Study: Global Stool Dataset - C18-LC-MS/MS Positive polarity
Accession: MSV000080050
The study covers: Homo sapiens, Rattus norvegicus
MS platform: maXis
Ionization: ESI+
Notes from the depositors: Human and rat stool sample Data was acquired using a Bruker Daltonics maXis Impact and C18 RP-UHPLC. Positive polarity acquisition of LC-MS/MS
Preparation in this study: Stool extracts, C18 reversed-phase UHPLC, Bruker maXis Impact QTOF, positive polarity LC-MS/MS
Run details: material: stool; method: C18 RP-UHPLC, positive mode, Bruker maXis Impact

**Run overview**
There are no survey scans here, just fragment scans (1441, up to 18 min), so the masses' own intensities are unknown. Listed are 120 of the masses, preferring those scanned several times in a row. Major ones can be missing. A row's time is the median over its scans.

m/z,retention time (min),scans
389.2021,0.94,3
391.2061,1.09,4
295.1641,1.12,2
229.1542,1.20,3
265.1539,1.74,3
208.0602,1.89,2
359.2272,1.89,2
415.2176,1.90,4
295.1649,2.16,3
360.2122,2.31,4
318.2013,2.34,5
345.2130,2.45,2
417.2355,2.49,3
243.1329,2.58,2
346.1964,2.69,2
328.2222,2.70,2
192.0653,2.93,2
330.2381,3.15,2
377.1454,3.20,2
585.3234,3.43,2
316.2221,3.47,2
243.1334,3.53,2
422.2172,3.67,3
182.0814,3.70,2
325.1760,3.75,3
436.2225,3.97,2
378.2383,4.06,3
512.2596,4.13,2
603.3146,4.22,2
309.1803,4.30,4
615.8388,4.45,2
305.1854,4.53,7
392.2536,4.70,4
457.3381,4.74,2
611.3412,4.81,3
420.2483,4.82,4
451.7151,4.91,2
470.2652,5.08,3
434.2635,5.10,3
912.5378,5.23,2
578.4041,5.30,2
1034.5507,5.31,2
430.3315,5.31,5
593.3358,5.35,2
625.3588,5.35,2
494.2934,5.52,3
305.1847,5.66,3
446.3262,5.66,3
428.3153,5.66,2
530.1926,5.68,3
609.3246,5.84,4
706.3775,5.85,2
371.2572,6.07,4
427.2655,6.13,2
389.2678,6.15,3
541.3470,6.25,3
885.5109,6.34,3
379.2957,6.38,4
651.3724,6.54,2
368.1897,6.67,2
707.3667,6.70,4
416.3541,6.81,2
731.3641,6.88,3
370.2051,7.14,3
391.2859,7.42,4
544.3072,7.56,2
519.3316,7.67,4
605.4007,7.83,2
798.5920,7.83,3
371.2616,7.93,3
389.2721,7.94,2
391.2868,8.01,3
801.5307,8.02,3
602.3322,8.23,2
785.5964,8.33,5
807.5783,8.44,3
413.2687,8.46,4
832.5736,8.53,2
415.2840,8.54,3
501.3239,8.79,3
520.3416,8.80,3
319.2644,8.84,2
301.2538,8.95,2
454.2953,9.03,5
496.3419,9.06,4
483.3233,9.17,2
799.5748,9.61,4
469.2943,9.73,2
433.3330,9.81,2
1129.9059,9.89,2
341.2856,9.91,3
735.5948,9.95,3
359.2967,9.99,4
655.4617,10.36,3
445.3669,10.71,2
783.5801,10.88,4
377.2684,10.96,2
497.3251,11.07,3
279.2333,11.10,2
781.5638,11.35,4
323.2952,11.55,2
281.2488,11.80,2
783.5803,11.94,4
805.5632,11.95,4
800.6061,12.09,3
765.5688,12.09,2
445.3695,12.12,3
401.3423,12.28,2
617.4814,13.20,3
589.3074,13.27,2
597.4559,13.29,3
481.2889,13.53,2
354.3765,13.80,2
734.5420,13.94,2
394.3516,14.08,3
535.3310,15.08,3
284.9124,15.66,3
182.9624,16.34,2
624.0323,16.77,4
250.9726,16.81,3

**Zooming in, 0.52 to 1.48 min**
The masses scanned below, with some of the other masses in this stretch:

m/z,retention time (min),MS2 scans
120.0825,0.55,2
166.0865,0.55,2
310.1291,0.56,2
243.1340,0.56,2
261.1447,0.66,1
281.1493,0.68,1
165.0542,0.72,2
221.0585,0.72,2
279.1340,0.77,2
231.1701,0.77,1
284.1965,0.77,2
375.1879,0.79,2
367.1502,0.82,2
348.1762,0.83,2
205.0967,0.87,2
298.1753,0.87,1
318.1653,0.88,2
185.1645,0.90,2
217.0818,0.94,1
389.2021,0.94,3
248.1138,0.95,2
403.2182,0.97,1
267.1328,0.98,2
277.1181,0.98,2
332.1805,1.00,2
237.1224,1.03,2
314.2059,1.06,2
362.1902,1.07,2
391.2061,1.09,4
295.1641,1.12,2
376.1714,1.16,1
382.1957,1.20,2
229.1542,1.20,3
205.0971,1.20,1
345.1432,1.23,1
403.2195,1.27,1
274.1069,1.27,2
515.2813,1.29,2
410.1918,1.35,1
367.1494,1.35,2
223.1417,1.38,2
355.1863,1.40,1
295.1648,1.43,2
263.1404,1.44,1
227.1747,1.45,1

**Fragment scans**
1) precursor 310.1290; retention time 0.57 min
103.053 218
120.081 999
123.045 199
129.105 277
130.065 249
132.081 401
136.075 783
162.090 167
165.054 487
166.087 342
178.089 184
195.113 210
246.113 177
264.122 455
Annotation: Ion formula C15H20NO6+; adduct and structure open. Class: Carboxylic acids and derivatives.
Ranked candidates for C15H21NO7 [M+H-H2O]+: O=CC(NC(Cc1ccccc1)C(=O)O)C(O)C(O)C(O)CO, p=27%; something else, p=73%
Assigned peaks: m/z 103.053 C8H7+; m/z 120.081 C8H10N+; m/z 123.045 C7H7O2+; m/z 130.065 C9H8N+; m/z 132.081 C9H10N+; m/z 136.075 C8H10NO+; m/z 165.054 C9H9O3+; m/z 166.087 C9H12NO2+; m/z 246.113 C14H16NO3+ (CH2O2 + H2O lost); m/z 264.122 C14H18NO4+ (CH2O2 lost)

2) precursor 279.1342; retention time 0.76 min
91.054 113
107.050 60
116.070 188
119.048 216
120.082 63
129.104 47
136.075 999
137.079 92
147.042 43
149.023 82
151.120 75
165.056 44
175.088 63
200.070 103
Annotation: Ion C14H19N2O4+, likely [M+H]+ of C14H18N2O4; structure open. Class: Carboxylic acids and derivatives.
Assigned peaks: m/z 91.054 C7H7+; m/z 107.050 C7H7O+; m/z 116.070 C5H10NO2+; m/z 119.048 C8H7O+; m/z 120.082 C8H10N+; m/z 129.104 C6H13N2O+; m/z 136.075 C8H10NO+; m/z 147.042 C4H7N2O4+; m/z 149.023 C8H5O3+; m/z 165.056 C9H9O3+; m/z 175.088 C10H11N2O+; m/z 200.070 C12H10NO2+

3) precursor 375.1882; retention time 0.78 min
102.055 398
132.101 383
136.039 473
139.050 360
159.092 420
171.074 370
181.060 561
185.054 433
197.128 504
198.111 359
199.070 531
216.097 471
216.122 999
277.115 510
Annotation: Ion C15H27N4O7+, likely [M+H]+ of C15H26N4O7; structure open. This scan alone may not settle the call.
Ranked candidates for C15H26N4O7 [M+H]+: Asn-Glu-Leu, CC(C)CC(NC(=O)C(CCC(=O)O)NC(=O)C(N)CC(N)=O)C(=O)O, p=11%; Asn-Glu-Ile, CCC(C)C(NC(=O)C(CCC(=O)O)NC(=O)C(N)CC(N)=O)C(=O)O, p=7%; something else, p=82%
Assigned peaks: m/z 102.055 C4H8NO2+; m/z 132.101 C6H14NO2+; m/z 136.039 C7H6NO2+; m/z 139.050 C6H7N2O2+; m/z 159.092 C10H11N2+; m/z 181.060 C8H9N2O3+; m/z 197.128 C10H17N2O2+; m/z 199.070 C8H11N2O4+; m/z 216.097 C8H14N3O4+; m/z 277.115 C9H17N4O6+ (C6H10O lost)

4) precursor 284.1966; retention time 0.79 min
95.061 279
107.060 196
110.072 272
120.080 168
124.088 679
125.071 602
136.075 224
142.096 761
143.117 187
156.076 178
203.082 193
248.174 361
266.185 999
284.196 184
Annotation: Neutral losses: H2O to 266.185, 2 H2O to 248.174. Formula candidates: C14H26N3O3+, score 0.86. The first would be C14H25N3O3 as [M+H]+. Under C14H26N3O3+: fragments: 266.185 C14H24N3O2+, 248.174 C14H22N3O+, 156.076 C6H10N3O2+, 143.117 C7H15N2O+, 142.096 C6H12N3O+, 136.075 C8H10NO+, 125.071 C6H9N2O+, 124.088 C6H10N3+, 120.080 C8H10N+, 110.072 C5H8N3+, 107.060 C6H7N2+, 95.061 C5H7N2+. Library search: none.

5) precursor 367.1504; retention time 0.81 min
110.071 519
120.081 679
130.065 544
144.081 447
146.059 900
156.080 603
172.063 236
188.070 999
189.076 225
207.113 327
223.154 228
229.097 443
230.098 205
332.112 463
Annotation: [M+H]+ of C17H22N2O7; a weak lead is 1-beta-D-Glucopyranosyl-L-tryptophan, NC(Cc1cn(C2OC(CO)C(O)C(O)C2O)c2ccccc12)C(=O)O or something close to it.
Ranked candidates for C17H22N2O7 [M+H]+: 1-beta-D-Glucopyranosyl-L-tryptophan, NC(Cc1cn(C2OC(CO)C(O)C(O)C2O)c2ccccc12)C(=O)O, p=14%; something else, p=86%
Assigned peaks: m/z 120.081 C8H10N+; m/z 130.065 C9H8N+; m/z 144.081 C10H10N+; m/z 146.059 C9H8NO+; m/z 156.080 C11H10N+; m/z 188.070 C11H10NO2+; m/z 207.113 C11H15N2O2+; m/z 229.097 C13H13N2O2+; m/z 332.112 C17H18NO6+ (H2O + NH3 lost)

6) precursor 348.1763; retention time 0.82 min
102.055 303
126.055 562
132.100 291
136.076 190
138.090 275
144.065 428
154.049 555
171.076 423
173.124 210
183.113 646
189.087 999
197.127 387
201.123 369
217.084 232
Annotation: Ion C14H26N3O7+, likely [M+H]+ of C14H25N3O7; structure open. This scan alone may not settle the call.
Ranked candidates for C14H25N3O7 [M+H]+: Ser-Glu-Leu, CC(C)CC(NC(=O)C(CCC(=O)O)NC(=O)C(N)CO)C(=O)O, p=11%; Ser-Glu-Ile, CCC(C)C(NC(=O)C(CCC(=O)O)NC(=O)C(N)CO)C(=O)O, p=9%; something else, p=80%
Assigned peaks: m/z 102.055 C4H8NO2+; m/z 126.055 C6H8NO2+; m/z 136.076 C8H10NO+; m/z 138.090 C8H12NO+; m/z 144.065 C6H10NO3+; m/z 154.049 C7H8NO3+; m/z 171.076 C7H11N2O3+; m/z 183.113 C9H15N2O2+; m/z 189.087 C7H13N2O4+; m/z 197.127 C10H17N2O2+; m/z 201.123 C9H17N2O3+

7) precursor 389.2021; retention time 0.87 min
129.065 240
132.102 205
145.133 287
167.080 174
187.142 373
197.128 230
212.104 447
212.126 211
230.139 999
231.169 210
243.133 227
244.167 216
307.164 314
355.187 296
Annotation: Ion formula probably C16H29N4O7+. This scan alone may not settle the call.
Assigned peaks: m/z 129.065 C5H9N2O2+; m/z 132.102 C6H14NO2+; m/z 145.133 C7H17N2O+; m/z 167.080 C8H11N2O2+; m/z 187.142 C9H19N2O2+; m/z 197.128 C10H17N2O2+; m/z 212.104 C9H14N3O3+; m/z 212.126 C6H18N3O5+; m/z 230.139 C11H20NO4+; m/z 231.169 C11H23N2O3+; m/z 244.167 C11H22N3O3+

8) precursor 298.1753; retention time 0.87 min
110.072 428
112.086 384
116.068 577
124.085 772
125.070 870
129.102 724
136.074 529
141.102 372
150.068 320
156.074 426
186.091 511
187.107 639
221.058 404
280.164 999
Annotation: Neutral losses: H2O to 280.164. No formula scored well. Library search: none.

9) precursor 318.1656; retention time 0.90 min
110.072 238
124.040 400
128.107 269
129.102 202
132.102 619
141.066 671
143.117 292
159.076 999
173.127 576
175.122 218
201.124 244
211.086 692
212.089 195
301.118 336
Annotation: Ion C13H24N3O6+, likely [M+H]+ of C13H23N3O6; structure open. This scan alone may not settle the call.
Assigned peaks: m/z 110.072 C5H8N3+; m/z 124.040 C6H6NO2+; m/z 128.107 C7H14NO+; m/z 129.102 C6H13N2O+; m/z 132.102 C6H14NO2+; m/z 141.066 C6H9N2O2+; m/z 143.117 C7H15N2O+; m/z 159.076 C6H11N2O3+; m/z 173.127 C8H17N2O2+; m/z 175.122 C11H15N2+; m/z 201.124 C9H17N2O3+

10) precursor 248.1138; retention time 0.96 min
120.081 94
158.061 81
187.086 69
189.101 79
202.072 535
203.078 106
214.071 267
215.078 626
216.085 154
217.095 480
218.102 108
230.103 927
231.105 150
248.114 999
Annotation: Ion C11H14N5O2+, likely [M+H]+ of C11H13N5O2; structure open.
Ranked candidates for C11H13N5O2 [M+H]+: CC(CO)c1cn2c3nc[nH]c3c(=O)n(C)c2n1 (in silico), p=17%; something else, p=83%
Assigned peaks: m/z 120.081 C8H10N+; m/z 202.072 C9H8N5O+ (C2H6O lost); m/z 214.071 C10H8N5O+; m/z 230.103 C11H12N5O+ (H2O lost); m/z 248.114 precursor

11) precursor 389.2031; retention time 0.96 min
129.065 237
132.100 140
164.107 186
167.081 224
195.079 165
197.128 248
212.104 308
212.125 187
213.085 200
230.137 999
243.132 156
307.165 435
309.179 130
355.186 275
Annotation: Ion C16H29N4O7+, likely [M+H]+ of C16H28N4O7; structure open.
Ranked candidates for C16H28N4O7 [M+H]+: Glu-Gln-Leu, CC(C)CC(NC(=O)C(CCC(N)=O)NC(=O)C(N)CCC(=O)O)C(=O)O, p=7%; Gln-Glu-Ile, CCC(C)C(NC(=O)C(CCC(=O)O)NC(=O)C(N)CCC(N)=O)C(=O)O, p=4%; something else, p=89%
Assigned peaks: m/z 129.065 C5H9N2O2+; m/z 164.107 C10H14NO+; m/z 167.081 C8H11N2O2+; m/z 197.128 C10H17N2O2+; m/z 212.104 C9H14N3O3+; m/z 212.125 C6H18N3O5+

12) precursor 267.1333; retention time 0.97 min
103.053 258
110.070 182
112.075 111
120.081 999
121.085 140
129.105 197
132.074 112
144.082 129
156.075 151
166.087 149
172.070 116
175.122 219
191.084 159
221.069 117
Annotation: Ion formula probably C13H19N2O4+. This scan alone may not settle the call.
Assigned peaks: m/z 103.053 C8H7+; m/z 112.075 C6H10NO+; m/z 120.081 C8H10N+; m/z 144.082 C10H10N+; m/z 166.087 C9H12NO2+; m/z 175.122 C11H15N2+ (C2H4O4 lost); m/z 191.084 C10H11N2O2+ (C3H8O2 lost)

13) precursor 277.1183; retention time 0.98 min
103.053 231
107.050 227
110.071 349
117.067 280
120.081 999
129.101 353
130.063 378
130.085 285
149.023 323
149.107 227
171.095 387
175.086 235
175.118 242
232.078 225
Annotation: Ion C14H17N2O4+, likely [M+H]+ of C14H16N2O4; structure open. This scan alone may not settle the call.
Ranked candidates for C14H16N2O4 [M+H]+: Oxagrelate, CCOC(=O)c1c(C)cc2c(CO)n[nH]c(=O)c2c1C, p=19%; something else, p=81%
Assigned peaks: m/z 103.053 C8H7+; m/z 107.050 C7H7O+; m/z 117.067 C4H9N2O2+; m/z 120.081 C8H10N+; m/z 129.101 C6H13N2O+; m/z 130.085 C6H12NO2+; m/z 149.023 C8H5O3+; m/z 149.107 C9H13N2+; m/z 175.086 C10H11N2O+

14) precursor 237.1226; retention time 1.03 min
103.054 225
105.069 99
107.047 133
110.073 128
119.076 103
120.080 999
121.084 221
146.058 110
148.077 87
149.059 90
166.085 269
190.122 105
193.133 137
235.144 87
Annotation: Ion C12H17N2O3+, likely [M+H]+ of C12H16N2O3; structure open. Class: Carboxylic acids and derivatives.
Ranked candidates for C12H16N2O3 [M+H]+: beta-Ala-Phe, NCCC(=O)NC(Cc1ccccc1)C(=O)O, p=39%; Ala-phe, CC(N)C(=O)NC(Cc1ccccc1)C(=O)O, p=5%; something else, p=56%
Assigned peaks: m/z 103.054 C8H7+; m/z 105.069 C8H9+; m/z 107.047 C2H7N2O3+; m/z 120.080 C8H10N+; m/z 148.077 C9H10NO+ (C3H7NO2 lost); m/z 149.059 C9H9O2+ (C3H8N2O lost); m/z 193.133 C11H17N2O+ (CO2 lost)

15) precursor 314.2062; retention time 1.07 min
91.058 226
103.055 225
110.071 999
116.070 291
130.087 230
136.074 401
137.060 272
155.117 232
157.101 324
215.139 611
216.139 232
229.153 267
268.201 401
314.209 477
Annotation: Ion formula probably C15H28N3O4+. This scan alone may not settle the call.
Assigned peaks: m/z 103.055 C8H7+; m/z 110.071 C5H8N3+; m/z 116.070 C5H10NO2+; m/z 130.087 C6H12NO2+; m/z 137.060 C8H9O2+; m/z 155.117 C8H15N2O+; m/z 157.101 C12H13+; m/z 215.139 C10H19N2O3+ (C5H9NO lost); m/z 216.139 C14H18NO+; m/z 229.153 C11H21N2O3+ (C4H7NO lost); m/z 268.201 C14H26N3O2+ (CH2O2 lost); m/z 314.209 precursor

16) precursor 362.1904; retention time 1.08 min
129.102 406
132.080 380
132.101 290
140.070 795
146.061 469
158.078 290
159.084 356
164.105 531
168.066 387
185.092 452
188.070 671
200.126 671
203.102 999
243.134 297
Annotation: Ion formula probably C15H28N3O7+. This spectrum alone may not be enough to confirm it.
Assigned peaks: m/z 129.102 C6H13N2O+; m/z 132.080 C9H10N+; m/z 132.101 C6H14NO2+; m/z 140.070 C7H10NO2+; m/z 146.061 C9H8NO+; m/z 168.066 C8H10NO3+; m/z 185.092 C8H13N2O3+; m/z 188.070 C11H10NO2+; m/z 203.102 C8H15N2O4+; m/z 243.134 C11H19N2O4+

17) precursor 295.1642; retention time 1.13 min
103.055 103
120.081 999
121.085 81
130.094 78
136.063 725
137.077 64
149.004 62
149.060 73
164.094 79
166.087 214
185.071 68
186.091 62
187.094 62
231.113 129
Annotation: Ion formula probably C15H23N2O4+. This scan alone may not settle the call.
Assigned peaks: m/z 103.055 C8H7+; m/z 120.081 C8H10N+; m/z 149.060 C9H9O2+; m/z 164.094 C6H14NO4+; m/z 166.087 C9H12NO2+; m/z 186.091 C12H12NO+; m/z 231.113 C13H15N2O2+

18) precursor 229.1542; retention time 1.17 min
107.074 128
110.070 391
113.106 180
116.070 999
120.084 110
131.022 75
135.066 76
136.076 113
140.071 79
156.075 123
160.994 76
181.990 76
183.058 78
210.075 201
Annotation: Ion formula probably C11H21N2O3+. This scan alone may not settle the call.
Assigned peaks: m/z 113.106 C6H13N2+; m/z 116.070 C5H10NO2+; m/z 136.076 C8H10NO+; m/z 140.071 C7H10NO2+ (C4H11NO lost)

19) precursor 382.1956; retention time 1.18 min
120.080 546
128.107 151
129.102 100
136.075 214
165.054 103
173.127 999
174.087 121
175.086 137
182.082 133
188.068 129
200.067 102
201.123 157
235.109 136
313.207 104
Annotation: Ion formula probably C18H28N3O6+. This spectrum alone may not be enough to confirm it.
Assigned peaks: m/z 120.080 C8H10N+; m/z 128.107 C7H14NO+; m/z 129.102 C6H13N2O+; m/z 136.075 C8H10NO+; m/z 173.127 C8H17N2O2+; m/z 174.087 C6H12N3O3+; m/z 175.086 C10H11N2O+; m/z 182.082 C9H12NO3+; m/z 188.068 C6H10N3O4+; m/z 200.067 C7H10N3O4+; m/z 201.123 C9H17N2O3+; m/z 235.109 C12H15N2O3+

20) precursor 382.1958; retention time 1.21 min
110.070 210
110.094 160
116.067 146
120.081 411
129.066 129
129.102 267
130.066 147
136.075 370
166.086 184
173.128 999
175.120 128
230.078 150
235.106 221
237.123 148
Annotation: Ion formula probably C18H28N3O6+. This spectrum alone may not be enough to confirm it.
Assigned peaks: m/z 110.070 C5H8N3+; m/z 120.081 C8H10N+; m/z 129.066 C5H9N2O2+; m/z 129.102 C6H13N2O+; m/z 130.066 C9H8N+; m/z 136.075 C8H10NO+; m/z 166.086 C9H12NO2+; m/z 173.128 C8H17N2O2+; m/z 230.078 C8H12N3O5+; m/z 237.123 C12H17N2O3+

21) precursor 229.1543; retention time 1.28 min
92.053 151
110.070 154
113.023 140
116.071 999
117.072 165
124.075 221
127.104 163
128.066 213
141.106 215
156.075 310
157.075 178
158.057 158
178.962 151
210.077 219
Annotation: Ion formula probably C11H21N2O3+. This scan alone may not settle the call. Some main peaks are unassigned, so the spectrum may be mixed.

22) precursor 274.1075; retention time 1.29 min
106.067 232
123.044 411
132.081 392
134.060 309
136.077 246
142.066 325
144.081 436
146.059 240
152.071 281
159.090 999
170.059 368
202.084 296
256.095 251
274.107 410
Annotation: Ion formula probably C15H16NO4+.
Ranked candidates for C15H15NO4 [M+H]+: Zelandopam, Oc1ccc(C2CNCc3c2ccc(O)c3O)cc1O, p=25%; something else, p=75%
Assigned peaks: m/z 106.067 C7H8N+; m/z 123.044 C7H7O2+; m/z 132.081 C9H10N+; m/z 134.060 C8H8NO+; m/z 136.077 C8H10NO+; m/z 142.066 C10H8N+; m/z 144.081 C10H10N+; m/z 146.059 C9H8NO+; m/z 152.071 C8H10NO2+; m/z 170.059 C11H8NO+; m/z 256.095 C15H14NO3+ (H2O lost); m/z 274.107 precursor

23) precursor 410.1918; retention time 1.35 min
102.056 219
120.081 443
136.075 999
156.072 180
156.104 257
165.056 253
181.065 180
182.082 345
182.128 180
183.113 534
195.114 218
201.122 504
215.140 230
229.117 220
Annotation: Ion formula probably C19H28N3O7+.
Ranked candidates for C19H27N3O7 [M+H]+: Val-Glu-Tyr, CC(C)C(N)C(=O)NC(CCC(=O)O)C(=O)NC(Cc1ccc(O)cc1)C(=O)O, p=7%; Leu-Asp-Tyr, CC(C)CC(N)C(=O)NC(CC(=O)O)C(=O)NC(Cc1ccc(O)cc1)C(=O)O, p=6%; Asp-Ile-Tyr, CCC(C)C(NC(=O)C(N)CC(=O)O)C(=O)NC(Cc1ccc(O)cc1)C(=O)O, p=5%; Glu-Val-Tyr, CC(C)C(NC(=O)C(N)CCC(=O)O)C(=O)NC(Cc1ccc(O)cc1)C(=O)O, p=5%; something else, p=77%
Assigned peaks: m/z 102.056 C4H8NO2+; m/z 120.081 C8H10N+; m/z 136.075 C8H10NO+; m/z 156.104 C8H14NO2+; m/z 165.056 C9H9O3+; m/z 181.065 C13H9O+; m/z 182.082 C9H12NO3+; m/z 182.128 C9H16N3O+; m/z 183.113 C9H15N2O2+; m/z 195.114 C10H15N2O2+; m/z 201.122 C9H17N2O3+; m/z 215.140 C10H19N2O3+; m/z 229.117 C10H17N2O4+

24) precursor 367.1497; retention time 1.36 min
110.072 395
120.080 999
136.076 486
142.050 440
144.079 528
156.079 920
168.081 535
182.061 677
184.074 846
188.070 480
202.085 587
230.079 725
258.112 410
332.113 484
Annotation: Neutral losses: H2O + NH3 to 332.113. Formula candidates: C17H23N2O7+, score 0.11. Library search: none.

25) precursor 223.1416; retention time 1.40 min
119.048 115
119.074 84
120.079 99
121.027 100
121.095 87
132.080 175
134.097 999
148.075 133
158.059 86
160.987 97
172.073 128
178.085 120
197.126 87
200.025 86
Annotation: Neutral losses: C2H7N to 178.085, C3H9NO2 to 132.080. No formula scored well. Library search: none.

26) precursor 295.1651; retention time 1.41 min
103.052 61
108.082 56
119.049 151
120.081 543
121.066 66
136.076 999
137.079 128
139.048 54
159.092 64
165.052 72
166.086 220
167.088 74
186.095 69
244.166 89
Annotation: Ion C15H23N2O4+, likely [M+H]+ of C15H22N2O4; structure open. Class: Carboxylic acids and derivatives.
Assigned peaks: m/z 103.052 C3H7N2O2+; m/z 108.082 C7H10N+; m/z 119.049 C8H7O+; m/z 120.081 C8H10N+; m/z 121.066 C8H9O+; m/z 136.076 C8H10NO+; m/z 159.092 C10H11N2+; m/z 166.086 C9H12NO2+

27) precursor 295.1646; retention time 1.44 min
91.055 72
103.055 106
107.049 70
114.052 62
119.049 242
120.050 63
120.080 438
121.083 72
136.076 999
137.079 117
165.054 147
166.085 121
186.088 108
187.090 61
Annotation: Ion C15H23N2O4+, likely [M+H]+ of C15H22N2O4; structure open. Class: Carboxylic acids and derivatives.
Assigned peaks: m/z 91.055 C7H7+; m/z 103.055 C8H7+; m/z 107.049 C7H7O+; m/z 119.049 C8H7O+; m/z 120.080 C8H10N+; m/z 136.076 C8H10NO+; m/z 165.054 C9H9O3+; m/z 166.085 C9H12NO2+

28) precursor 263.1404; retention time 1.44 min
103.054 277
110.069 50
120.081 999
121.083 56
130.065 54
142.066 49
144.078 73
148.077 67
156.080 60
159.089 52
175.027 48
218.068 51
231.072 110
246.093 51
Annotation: Ion C14H19N2O3+, likely [M+H]+ of C14H18N2O3; structure open. Class: Carboxylic acids and derivatives.
Assigned peaks: m/z 103.054 C8H7+; m/z 120.081 C8H10N+; m/z 130.065 C9H8N+; m/z 142.066 C10H8N+; m/z 148.077 C9H10NO+; m/z 156.080 C11H10N+

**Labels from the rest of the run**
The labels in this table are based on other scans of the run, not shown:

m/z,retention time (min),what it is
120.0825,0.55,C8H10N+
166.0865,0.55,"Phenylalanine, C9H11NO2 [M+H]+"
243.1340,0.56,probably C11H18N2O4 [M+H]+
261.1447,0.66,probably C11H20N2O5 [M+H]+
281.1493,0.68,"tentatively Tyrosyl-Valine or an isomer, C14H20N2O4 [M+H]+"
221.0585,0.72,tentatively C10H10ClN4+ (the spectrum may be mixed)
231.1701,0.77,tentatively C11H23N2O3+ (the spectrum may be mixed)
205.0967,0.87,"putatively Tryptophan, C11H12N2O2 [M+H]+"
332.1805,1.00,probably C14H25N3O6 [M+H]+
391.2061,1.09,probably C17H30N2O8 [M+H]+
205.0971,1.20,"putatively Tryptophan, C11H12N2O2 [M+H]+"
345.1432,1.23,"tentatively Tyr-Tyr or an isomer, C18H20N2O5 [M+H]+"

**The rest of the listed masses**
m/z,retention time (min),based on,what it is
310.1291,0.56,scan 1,C15H20NO6+
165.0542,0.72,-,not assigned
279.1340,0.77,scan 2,probably C14H18N2O4 [M+H]+
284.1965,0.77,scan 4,not assigned
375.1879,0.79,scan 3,probably C15H26N4O7 [M+H]+
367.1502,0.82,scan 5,"tentatively 1-beta-D-Glucopyranosyl-L-tryptophan or an isomer, C17H22N2O7 [M+H]+"
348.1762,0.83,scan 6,probably C14H25N3O7 [M+H]+
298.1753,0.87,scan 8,not assigned
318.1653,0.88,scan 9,probably C13H23N3O6 [M+H]+
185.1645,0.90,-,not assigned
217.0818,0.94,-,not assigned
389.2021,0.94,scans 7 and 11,probably C16H28N4O7 [M+H]+
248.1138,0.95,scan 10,probably C11H13N5O2 [M+H]+
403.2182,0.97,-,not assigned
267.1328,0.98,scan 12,tentatively C13H19N2O4+
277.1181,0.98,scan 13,probably C14H16N2O4 [M+H]+
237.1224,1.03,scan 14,probably C12H16N2O3 [M+H]+
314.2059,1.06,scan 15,tentatively C15H28N3O4+
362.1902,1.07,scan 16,tentatively C15H28N3O7+
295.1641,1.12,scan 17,tentatively C15H23N2O4+
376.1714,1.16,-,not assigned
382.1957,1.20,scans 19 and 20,tentatively C18H28N3O6+
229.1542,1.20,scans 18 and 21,tentatively C11H21N2O3+
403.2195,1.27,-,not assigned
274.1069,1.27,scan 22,tentatively C15H16NO4+
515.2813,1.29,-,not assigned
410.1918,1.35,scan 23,tentatively C19H28N3O7+
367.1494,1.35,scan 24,not assigned
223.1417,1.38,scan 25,not assigned
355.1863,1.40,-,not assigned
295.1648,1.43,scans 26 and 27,probably C15H22N2O4 [M+H]+
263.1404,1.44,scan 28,probably C14H18N2O3 [M+H]+
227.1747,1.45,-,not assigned